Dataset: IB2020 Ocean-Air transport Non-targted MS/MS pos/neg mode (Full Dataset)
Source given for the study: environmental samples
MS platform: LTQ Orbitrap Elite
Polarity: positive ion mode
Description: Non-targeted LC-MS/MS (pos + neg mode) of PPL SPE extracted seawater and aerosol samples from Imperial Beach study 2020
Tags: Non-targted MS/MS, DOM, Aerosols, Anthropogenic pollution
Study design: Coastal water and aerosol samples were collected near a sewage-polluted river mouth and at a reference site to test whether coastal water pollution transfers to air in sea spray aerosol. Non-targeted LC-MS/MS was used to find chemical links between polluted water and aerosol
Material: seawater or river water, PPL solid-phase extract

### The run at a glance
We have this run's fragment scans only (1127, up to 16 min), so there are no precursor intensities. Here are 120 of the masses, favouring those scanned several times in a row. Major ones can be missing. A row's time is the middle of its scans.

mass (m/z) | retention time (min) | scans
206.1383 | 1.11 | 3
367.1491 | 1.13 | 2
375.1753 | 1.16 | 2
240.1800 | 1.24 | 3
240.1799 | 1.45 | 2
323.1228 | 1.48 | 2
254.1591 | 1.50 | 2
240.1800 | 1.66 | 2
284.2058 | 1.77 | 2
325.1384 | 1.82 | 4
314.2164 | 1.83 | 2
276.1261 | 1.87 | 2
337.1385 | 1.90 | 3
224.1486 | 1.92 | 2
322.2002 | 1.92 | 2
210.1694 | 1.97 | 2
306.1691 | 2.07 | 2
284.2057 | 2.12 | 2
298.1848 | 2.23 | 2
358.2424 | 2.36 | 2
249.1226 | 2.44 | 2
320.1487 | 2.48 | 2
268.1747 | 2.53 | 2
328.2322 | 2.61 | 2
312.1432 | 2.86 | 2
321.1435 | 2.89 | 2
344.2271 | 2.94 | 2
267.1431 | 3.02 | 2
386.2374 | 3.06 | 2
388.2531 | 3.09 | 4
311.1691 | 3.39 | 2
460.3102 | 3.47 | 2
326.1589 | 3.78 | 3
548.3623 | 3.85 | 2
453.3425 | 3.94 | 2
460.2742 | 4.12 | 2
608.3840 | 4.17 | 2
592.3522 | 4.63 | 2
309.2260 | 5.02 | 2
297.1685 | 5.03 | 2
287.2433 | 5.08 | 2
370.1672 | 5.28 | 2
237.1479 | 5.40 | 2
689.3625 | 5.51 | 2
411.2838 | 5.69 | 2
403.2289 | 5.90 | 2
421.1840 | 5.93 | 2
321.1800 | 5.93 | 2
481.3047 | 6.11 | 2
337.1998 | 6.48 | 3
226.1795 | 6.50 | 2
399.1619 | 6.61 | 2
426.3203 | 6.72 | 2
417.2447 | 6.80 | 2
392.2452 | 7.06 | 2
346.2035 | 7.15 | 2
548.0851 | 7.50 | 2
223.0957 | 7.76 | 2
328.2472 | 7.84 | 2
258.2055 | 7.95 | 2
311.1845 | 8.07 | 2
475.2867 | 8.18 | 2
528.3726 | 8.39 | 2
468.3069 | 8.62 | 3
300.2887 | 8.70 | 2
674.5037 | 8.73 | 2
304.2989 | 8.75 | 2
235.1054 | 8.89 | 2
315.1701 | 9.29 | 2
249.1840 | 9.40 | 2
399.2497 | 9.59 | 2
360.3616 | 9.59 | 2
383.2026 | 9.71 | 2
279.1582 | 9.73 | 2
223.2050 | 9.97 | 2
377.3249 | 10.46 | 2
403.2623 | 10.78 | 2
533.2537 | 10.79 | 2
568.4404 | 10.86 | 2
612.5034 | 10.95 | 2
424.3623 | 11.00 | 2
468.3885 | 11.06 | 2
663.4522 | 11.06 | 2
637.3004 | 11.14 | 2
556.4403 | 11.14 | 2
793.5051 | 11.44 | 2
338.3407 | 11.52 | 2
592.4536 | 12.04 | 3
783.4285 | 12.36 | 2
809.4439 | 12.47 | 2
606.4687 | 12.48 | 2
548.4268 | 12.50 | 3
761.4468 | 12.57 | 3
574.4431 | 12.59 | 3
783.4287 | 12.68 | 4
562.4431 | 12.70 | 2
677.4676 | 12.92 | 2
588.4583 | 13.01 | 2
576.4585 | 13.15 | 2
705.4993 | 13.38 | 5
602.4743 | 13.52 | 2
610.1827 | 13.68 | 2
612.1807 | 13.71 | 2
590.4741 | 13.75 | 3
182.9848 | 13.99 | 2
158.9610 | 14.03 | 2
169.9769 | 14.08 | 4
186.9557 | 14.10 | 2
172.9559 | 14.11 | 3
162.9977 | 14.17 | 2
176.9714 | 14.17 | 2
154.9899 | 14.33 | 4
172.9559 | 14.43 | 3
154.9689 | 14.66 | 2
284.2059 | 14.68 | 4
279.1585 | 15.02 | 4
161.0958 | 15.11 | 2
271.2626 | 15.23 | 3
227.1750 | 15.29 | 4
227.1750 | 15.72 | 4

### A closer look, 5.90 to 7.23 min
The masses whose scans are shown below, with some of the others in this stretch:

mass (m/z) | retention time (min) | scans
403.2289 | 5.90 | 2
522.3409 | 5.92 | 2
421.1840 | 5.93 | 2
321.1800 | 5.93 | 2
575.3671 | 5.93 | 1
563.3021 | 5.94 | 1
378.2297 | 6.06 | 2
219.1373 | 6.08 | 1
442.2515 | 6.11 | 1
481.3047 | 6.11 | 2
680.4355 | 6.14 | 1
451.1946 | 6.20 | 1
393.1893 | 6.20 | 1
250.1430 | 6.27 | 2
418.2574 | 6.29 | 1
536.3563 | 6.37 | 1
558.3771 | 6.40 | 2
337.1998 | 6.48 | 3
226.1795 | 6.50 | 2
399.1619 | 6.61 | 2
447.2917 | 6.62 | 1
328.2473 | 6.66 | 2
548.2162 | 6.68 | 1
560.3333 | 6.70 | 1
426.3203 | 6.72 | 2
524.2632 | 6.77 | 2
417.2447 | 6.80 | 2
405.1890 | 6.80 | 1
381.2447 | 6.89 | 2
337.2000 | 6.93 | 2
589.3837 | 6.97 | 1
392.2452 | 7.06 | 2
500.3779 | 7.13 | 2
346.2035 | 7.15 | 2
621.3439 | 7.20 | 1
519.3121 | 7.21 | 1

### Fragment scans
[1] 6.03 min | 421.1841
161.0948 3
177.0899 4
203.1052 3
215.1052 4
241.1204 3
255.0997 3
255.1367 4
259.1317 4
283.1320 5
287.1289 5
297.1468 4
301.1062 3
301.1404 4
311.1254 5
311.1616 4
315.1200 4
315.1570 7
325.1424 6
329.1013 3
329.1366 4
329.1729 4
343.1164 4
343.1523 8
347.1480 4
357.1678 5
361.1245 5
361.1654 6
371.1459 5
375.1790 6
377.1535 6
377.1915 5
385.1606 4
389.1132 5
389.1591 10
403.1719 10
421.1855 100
C22H29O8+; most likely C22H28O8 as [M+H]+. No structure assigned.
Annotated peaks: 421.1855: C22H29O8+ (precursor) | 403.1719: C22H27O7+ loss of H2O | 375.1790: C21H27O6+ loss of CH2O2 | 371.1459: C21H23O6+ | 357.1678: C21H25O5+ loss of CH2O2 + H2O | 347.1480: C19H23O6+ loss of C3H6O2 | 343.1523: C20H23O5+ loss of C2H6O3 | 343.1164: C19H19O6+ | 329.1729: C20H25O4+ loss of C2H4O4 | 329.1366: C19H21O5+ loss of C3H8O3 | 325.1424: C20H21O4+ | 315.1570: C19H23O4+ | 315.1200: C18H19O5+ | 311.1616: C20H23O3+ | 311.1254: C19H19O4+ | 301.1062: C17H17O5+ | 297.1468: C19H21O3+ | 283.1320: C18H19O3+ | 259.1317: C16H19O3+ | 255.1367: C17H19O2+ | 255.0997: C16H15O3+ | 241.1204: C16H17O2+ | 215.1052: C14H15O2+ | 203.1052: C13H15O2+ | 177.0899: C11H13O2+ | 161.0948: C11H13O+

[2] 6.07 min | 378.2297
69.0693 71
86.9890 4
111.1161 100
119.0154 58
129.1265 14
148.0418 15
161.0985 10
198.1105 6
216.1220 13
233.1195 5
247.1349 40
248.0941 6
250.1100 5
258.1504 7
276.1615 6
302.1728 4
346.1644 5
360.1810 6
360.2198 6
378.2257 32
Ion formula probably C18H36NO5S+.
Annotated peaks: 378.2257: C18H36NO5S+ (precursor) | 276.1615: C13H26NO3S+ | 258.1504: C13H24NO2S+ | 250.1100: C10H20NO4S+ | 248.0941: C10H18NO4S+ | 247.1349: C12H23O3S+ | 233.1195: C11H21O3S+ | 216.1220: C10H18NO4+ | 198.1105: C10H16NO3+ | 161.0985: C8H17OS+ | 148.0418: C5H10NO2S+ | 129.1265: C8H17O+ | 119.0154: C4H7O2S+ | 111.1161: C8H15+ | 86.9890: C3H3OS+ | 69.0693: C5H9+

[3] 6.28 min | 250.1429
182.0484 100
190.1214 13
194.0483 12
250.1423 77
Ion formula C14H20NO3+; adduct and structure open. This scan alone may not settle the call.

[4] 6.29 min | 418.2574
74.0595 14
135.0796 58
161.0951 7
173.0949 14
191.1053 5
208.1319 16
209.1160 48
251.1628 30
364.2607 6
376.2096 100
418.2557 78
C24H36NO5+; most likely C24H35NO5 as [M+H]+. No structure assigned.
Structure candidates for C24H35NO5 [M+H]+, most likely first: CC(C)OCC(O)COc1ccc(C(C)(C)c2ccc(OCC(O)CN)cc2)cc1 (in silico): 0.14 | other: 0.86
Annotated peaks: 418.2557: C24H36NO5+ (precursor) | 376.2096: C21H30NO5+ loss of C3H6 | 251.1628: C15H23O3+ | 209.1160: C12H17O3+ | 208.1319: C12H18NO2+ | 191.1053: C12H15O2+ | 173.0949: C12H13O+ | 161.0951: C11H13O+ | 135.0796: C9H11O+ | 74.0595: C3H8NO+

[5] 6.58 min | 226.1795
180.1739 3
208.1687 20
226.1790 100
C13H24NO2+; most likely C13H23NO2 as [M+H]+. No structure assigned.
Annotated peaks: 226.1790: C13H24NO2+ (precursor) | 208.1687: C13H22NO+ loss of H2O | 180.1739: C12H22N+ loss of CH2O2

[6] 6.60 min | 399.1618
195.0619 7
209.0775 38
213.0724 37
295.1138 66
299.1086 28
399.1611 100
C17H28NaO9+; most likely C17H28O9 as [M+Na]+. No structure assigned. Likely class: Carboxylic acids and derivatives.
Structure candidates for C17H28O9 [M+Na]+, most likely first: COC(=O)CC(C)OC(=O)CC(C)OC(=O)CC(C)OC(=O)CC(C)O (in silico): 0.20 | other: 0.80
Annotated peaks: 399.1611: C17H28NaO9+ (precursor) | 299.1086: C12H20NaO7+ | 295.1138: C13H20NaO6+ | 213.0724: C8H14NaO5+ | 209.0775: C9H14NaO4+ | 195.0619: C8H12NaO4+

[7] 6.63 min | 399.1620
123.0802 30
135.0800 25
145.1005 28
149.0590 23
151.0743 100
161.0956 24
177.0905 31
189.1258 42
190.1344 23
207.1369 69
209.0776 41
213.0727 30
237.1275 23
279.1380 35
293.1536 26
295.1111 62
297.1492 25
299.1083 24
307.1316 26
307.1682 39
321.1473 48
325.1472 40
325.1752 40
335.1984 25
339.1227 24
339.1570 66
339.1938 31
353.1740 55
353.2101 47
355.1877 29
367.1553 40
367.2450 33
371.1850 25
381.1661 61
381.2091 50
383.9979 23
Ion formula C17H28NaO9+; adduct and structure open. This scan alone may not settle the call.

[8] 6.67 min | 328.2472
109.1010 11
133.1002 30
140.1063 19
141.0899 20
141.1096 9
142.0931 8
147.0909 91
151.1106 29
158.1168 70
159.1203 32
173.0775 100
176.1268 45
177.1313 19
Ion formula C18H34NO4+; adduct and structure open.

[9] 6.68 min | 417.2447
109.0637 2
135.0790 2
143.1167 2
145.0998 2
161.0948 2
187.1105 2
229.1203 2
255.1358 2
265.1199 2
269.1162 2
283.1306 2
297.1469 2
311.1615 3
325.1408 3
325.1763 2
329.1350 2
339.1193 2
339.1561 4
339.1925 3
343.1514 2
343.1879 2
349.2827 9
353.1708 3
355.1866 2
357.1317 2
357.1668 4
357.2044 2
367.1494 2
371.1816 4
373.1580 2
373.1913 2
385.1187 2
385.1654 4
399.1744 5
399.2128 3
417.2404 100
By mass alone: 145.0998 C11H13+, 143.1167 C7H15N2O+, 109.0637 C7H9O+.

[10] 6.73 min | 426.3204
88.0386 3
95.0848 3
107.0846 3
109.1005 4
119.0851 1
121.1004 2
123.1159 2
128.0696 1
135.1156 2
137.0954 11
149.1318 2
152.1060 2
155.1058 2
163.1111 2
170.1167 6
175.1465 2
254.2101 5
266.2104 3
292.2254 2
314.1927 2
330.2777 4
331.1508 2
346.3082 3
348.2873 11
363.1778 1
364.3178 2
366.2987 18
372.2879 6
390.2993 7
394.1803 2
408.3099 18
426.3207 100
C24H44NO5+; most likely C24H43NO5 as [M+H]+. No structure assigned.
Annotated peaks: 426.3207: C24H44NO5+ (precursor) | 372.2879: C24H38NO2+ loss of 3 H2O | 366.2987: C22H40NO3+ loss of C2H4O2 | 364.3178: C23H42NO2+ loss of CH2O3 | 348.2873: C22H38NO2+ loss of C2H6O3 | 346.3082: C23H40NO+ loss of CH4O4 | 330.2777: C22H36NO+ | 292.2254: C18H30NO2+ | 266.2104: C16H28NO2+ | 254.2101: C15H28NO2+ | 175.1465: C13H19+ | 170.1167: C9H16NO2+ | 163.1111: C11H15O+ | 155.1058: C9H15O2+ | 152.1060: C9H14NO+ | 149.1318: C11H17+ | 137.0954: C9H13O+ | 135.1156: C10H15+ | 128.0696: C6H10NO2+ | 123.1159: C9H15+ | 121.1004: C9H13+ | 119.0851: C9H11+ | 109.1005: C8H13+ | 107.0846: C8H11+ | 95.0848: C7H11+ | 88.0386: C3H6NO2+

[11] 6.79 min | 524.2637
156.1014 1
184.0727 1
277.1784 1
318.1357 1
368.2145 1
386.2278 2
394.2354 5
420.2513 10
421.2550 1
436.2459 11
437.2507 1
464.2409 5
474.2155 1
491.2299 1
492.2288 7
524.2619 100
Ion formula probably C30H38NO7+. This scan alone may not settle the call.
Annotated peaks: 524.2619: C30H38NO7+ (precursor) | 464.2409: C28H34NO5+ loss of C2H4O2 | 436.2459: C27H34NO4+ loss of C3H4O3 | 420.2513: C27H34NO3+ | 394.2354: C25H32NO3+ | 277.1784: C17H25O3+ | 156.1014: C8H14NO2+

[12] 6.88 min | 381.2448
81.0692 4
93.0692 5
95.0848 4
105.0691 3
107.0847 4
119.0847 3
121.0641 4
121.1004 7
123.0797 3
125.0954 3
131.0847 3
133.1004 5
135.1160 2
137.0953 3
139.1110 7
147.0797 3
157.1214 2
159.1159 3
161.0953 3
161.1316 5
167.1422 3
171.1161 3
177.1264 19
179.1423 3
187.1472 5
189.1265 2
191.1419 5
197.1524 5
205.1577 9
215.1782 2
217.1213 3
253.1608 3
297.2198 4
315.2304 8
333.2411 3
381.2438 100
Formula candidates: C22H37O3S+ 0.75. Assuming C22H37O3S+: assigned ions: 333.2411 C21H33O3+, 315.2304 C21H31O2+, 297.2198 C21H29O+, 253.1608 C15H25OS+, 217.1213 C14H17O2+, 215.1782 C16H23+, 205.1577 C14H21O+, 197.1524 C12H21O2+, 191.1419 C13H19O+, 189.1265 C13H17O+, 187.1472 C14H19+, 179.1423 C12H19O+, 177.1264 C12H17O+, 171.1161 C13H15+, 167.1422 C11H19O+, 161.1316 C12H17+, 161.0953 C11H13O+, 159.1159 C12H15+, 157.1214 C9H17O2+, 147.0797 C10H11O+, 139.1110 C9H15O+, 137.0953 C9H13O+, 135.1160 C10H15+, 133.1004 C10H13+, 131.0847 C10H11+, 125.0954 C8H13O+, 123.0797 C8H11O+, 121.1004 C9H13+, 121.0641 C8H9O+, 119.0847 C9H11+, 107.0847 C8H11+, 105.0691 C8H9+, 95.0848 C7H11+, 93.0692 C7H9+, 81.0692 C6H9+. Losses from the precursor: CH4S to 333.2411.

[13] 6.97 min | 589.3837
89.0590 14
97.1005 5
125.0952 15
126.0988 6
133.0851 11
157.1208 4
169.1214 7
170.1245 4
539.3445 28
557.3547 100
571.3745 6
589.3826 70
Formula candidates: C33H53N2O7+ 0.83. Assuming C33H53N2O7+: peaks explained: 557.3547 C32H49N2O6+, 539.3445 C32H47N2O5+, 169.1214 C10H17O2+, 157.1208 C9H17O2+, 125.0952 C8H13O+, 97.1005 C7H13+. Losses from the precursor: CH4O to 557.3547.

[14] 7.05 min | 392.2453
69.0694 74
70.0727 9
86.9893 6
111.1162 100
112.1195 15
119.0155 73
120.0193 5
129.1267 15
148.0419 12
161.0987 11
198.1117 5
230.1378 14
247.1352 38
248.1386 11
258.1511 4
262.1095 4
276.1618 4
Ion formula probably C19H38NO5S+.
Annotated peaks: 276.1618: C13H26NO3S+ | 262.1095: C11H20NO4S+ | 258.1511: C13H24NO2S+ | 247.1352: C12H23O3S+ | 230.1378: C11H20NO4+ | 198.1117: C10H16NO3+ | 161.0987: C8H17OS+ | 148.0419: C5H10NO2S+ | 129.1267: C8H17O+ | 119.0155: C4H7O2S+ | 111.1162: C8H15+ | 86.9893: C3H3OS+ | 69.0694: C5H9+

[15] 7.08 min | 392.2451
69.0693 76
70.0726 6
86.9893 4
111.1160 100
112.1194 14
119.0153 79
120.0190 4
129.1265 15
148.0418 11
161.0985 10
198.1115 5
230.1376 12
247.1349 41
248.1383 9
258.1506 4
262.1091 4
Ion formula probably C19H38NO5S+.
Annotated peaks: 262.1091: C11H20NO4S+ | 258.1506: C13H24NO2S+ | 247.1349: C12H23O3S+ | 230.1376: C11H20NO4+ | 198.1115: C10H16NO3+ | 161.0985: C8H17OS+ | 148.0418: C5H10NO2S+ | 129.1265: C8H17O+ | 119.0153: C4H7O2S+ | 111.1160: C8H15+ | 86.9893: C3H3OS+ | 69.0693: C5H9+

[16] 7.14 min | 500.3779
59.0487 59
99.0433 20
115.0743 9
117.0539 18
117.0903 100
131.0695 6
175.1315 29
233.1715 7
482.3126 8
Likely PPG (8), CC(O)COC(C)COC(C)COC(C)COC(C)COC(C)COC(C)COC(C)CO (C24H50O9, [M+NH4]+).
Structure candidates for C24H50O9 [M+NH4]+, most likely first: PPG (8), CC(O)COC(C)COC(C)COC(C)COC(C)COC(C)COC(C)COC(C)CO: 0.86 | other: 0.14
Annotated peaks: 175.1315: C9H19O3+ | 131.0695: C6H11O3+ | 117.0903: C6H13O2+ | 117.0539: C5H9O3+ | 115.0743: C6H11O2+ | 99.0433: C5H7O2+ | 59.0487: C3H7O+

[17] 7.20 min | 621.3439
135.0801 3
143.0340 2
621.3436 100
C28H54NaO13+; most likely C28H54O13 as [M+Na]+. No structure assigned. Another ion of the same compound would help confirm this.
Annotated peaks: 621.3436: C28H54NaO13+ (precursor) | 143.0340: C6H7O4+ | 135.0801: C9H11O+

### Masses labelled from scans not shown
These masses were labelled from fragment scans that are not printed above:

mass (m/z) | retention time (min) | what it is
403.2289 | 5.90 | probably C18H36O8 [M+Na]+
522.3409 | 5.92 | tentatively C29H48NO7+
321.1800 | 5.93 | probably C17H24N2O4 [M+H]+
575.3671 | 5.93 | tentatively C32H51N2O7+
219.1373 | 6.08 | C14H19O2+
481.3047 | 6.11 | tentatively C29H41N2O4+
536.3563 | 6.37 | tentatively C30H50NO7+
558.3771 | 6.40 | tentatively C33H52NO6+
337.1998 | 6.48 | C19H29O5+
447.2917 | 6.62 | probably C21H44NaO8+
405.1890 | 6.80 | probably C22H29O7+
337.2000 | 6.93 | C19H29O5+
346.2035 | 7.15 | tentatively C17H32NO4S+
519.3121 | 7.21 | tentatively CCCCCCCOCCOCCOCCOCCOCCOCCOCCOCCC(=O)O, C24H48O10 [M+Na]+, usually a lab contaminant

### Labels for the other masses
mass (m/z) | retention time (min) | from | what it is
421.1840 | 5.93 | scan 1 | probably C22H28O8 [M+H]+
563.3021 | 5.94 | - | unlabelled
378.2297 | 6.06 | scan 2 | tentatively C18H36NO5S+
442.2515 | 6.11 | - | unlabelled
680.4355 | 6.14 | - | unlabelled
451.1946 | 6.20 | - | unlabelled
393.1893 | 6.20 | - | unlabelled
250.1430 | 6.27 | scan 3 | probably C14H20NO3+
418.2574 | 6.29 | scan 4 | probably C24H35NO5 [M+H]+
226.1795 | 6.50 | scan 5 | probably C13H23NO2 [M+H]+
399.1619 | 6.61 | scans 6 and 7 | probably C17H28O9 [M+Na]+
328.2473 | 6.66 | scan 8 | probably C18H34NO4+
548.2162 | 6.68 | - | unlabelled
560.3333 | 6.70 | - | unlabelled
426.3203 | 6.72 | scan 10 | probably C24H43NO5 [M+H]+
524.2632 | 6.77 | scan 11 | tentatively C30H38NO7+
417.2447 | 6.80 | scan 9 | unlabelled
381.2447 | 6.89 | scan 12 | unlabelled
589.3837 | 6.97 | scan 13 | unlabelled
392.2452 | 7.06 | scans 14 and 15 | tentatively C19H38NO5S+
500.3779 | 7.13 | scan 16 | likely PPG (8), C24H50O9 [M+NH4]+, usually a lab contaminant
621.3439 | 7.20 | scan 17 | probably C28H54O13 [M+Na]+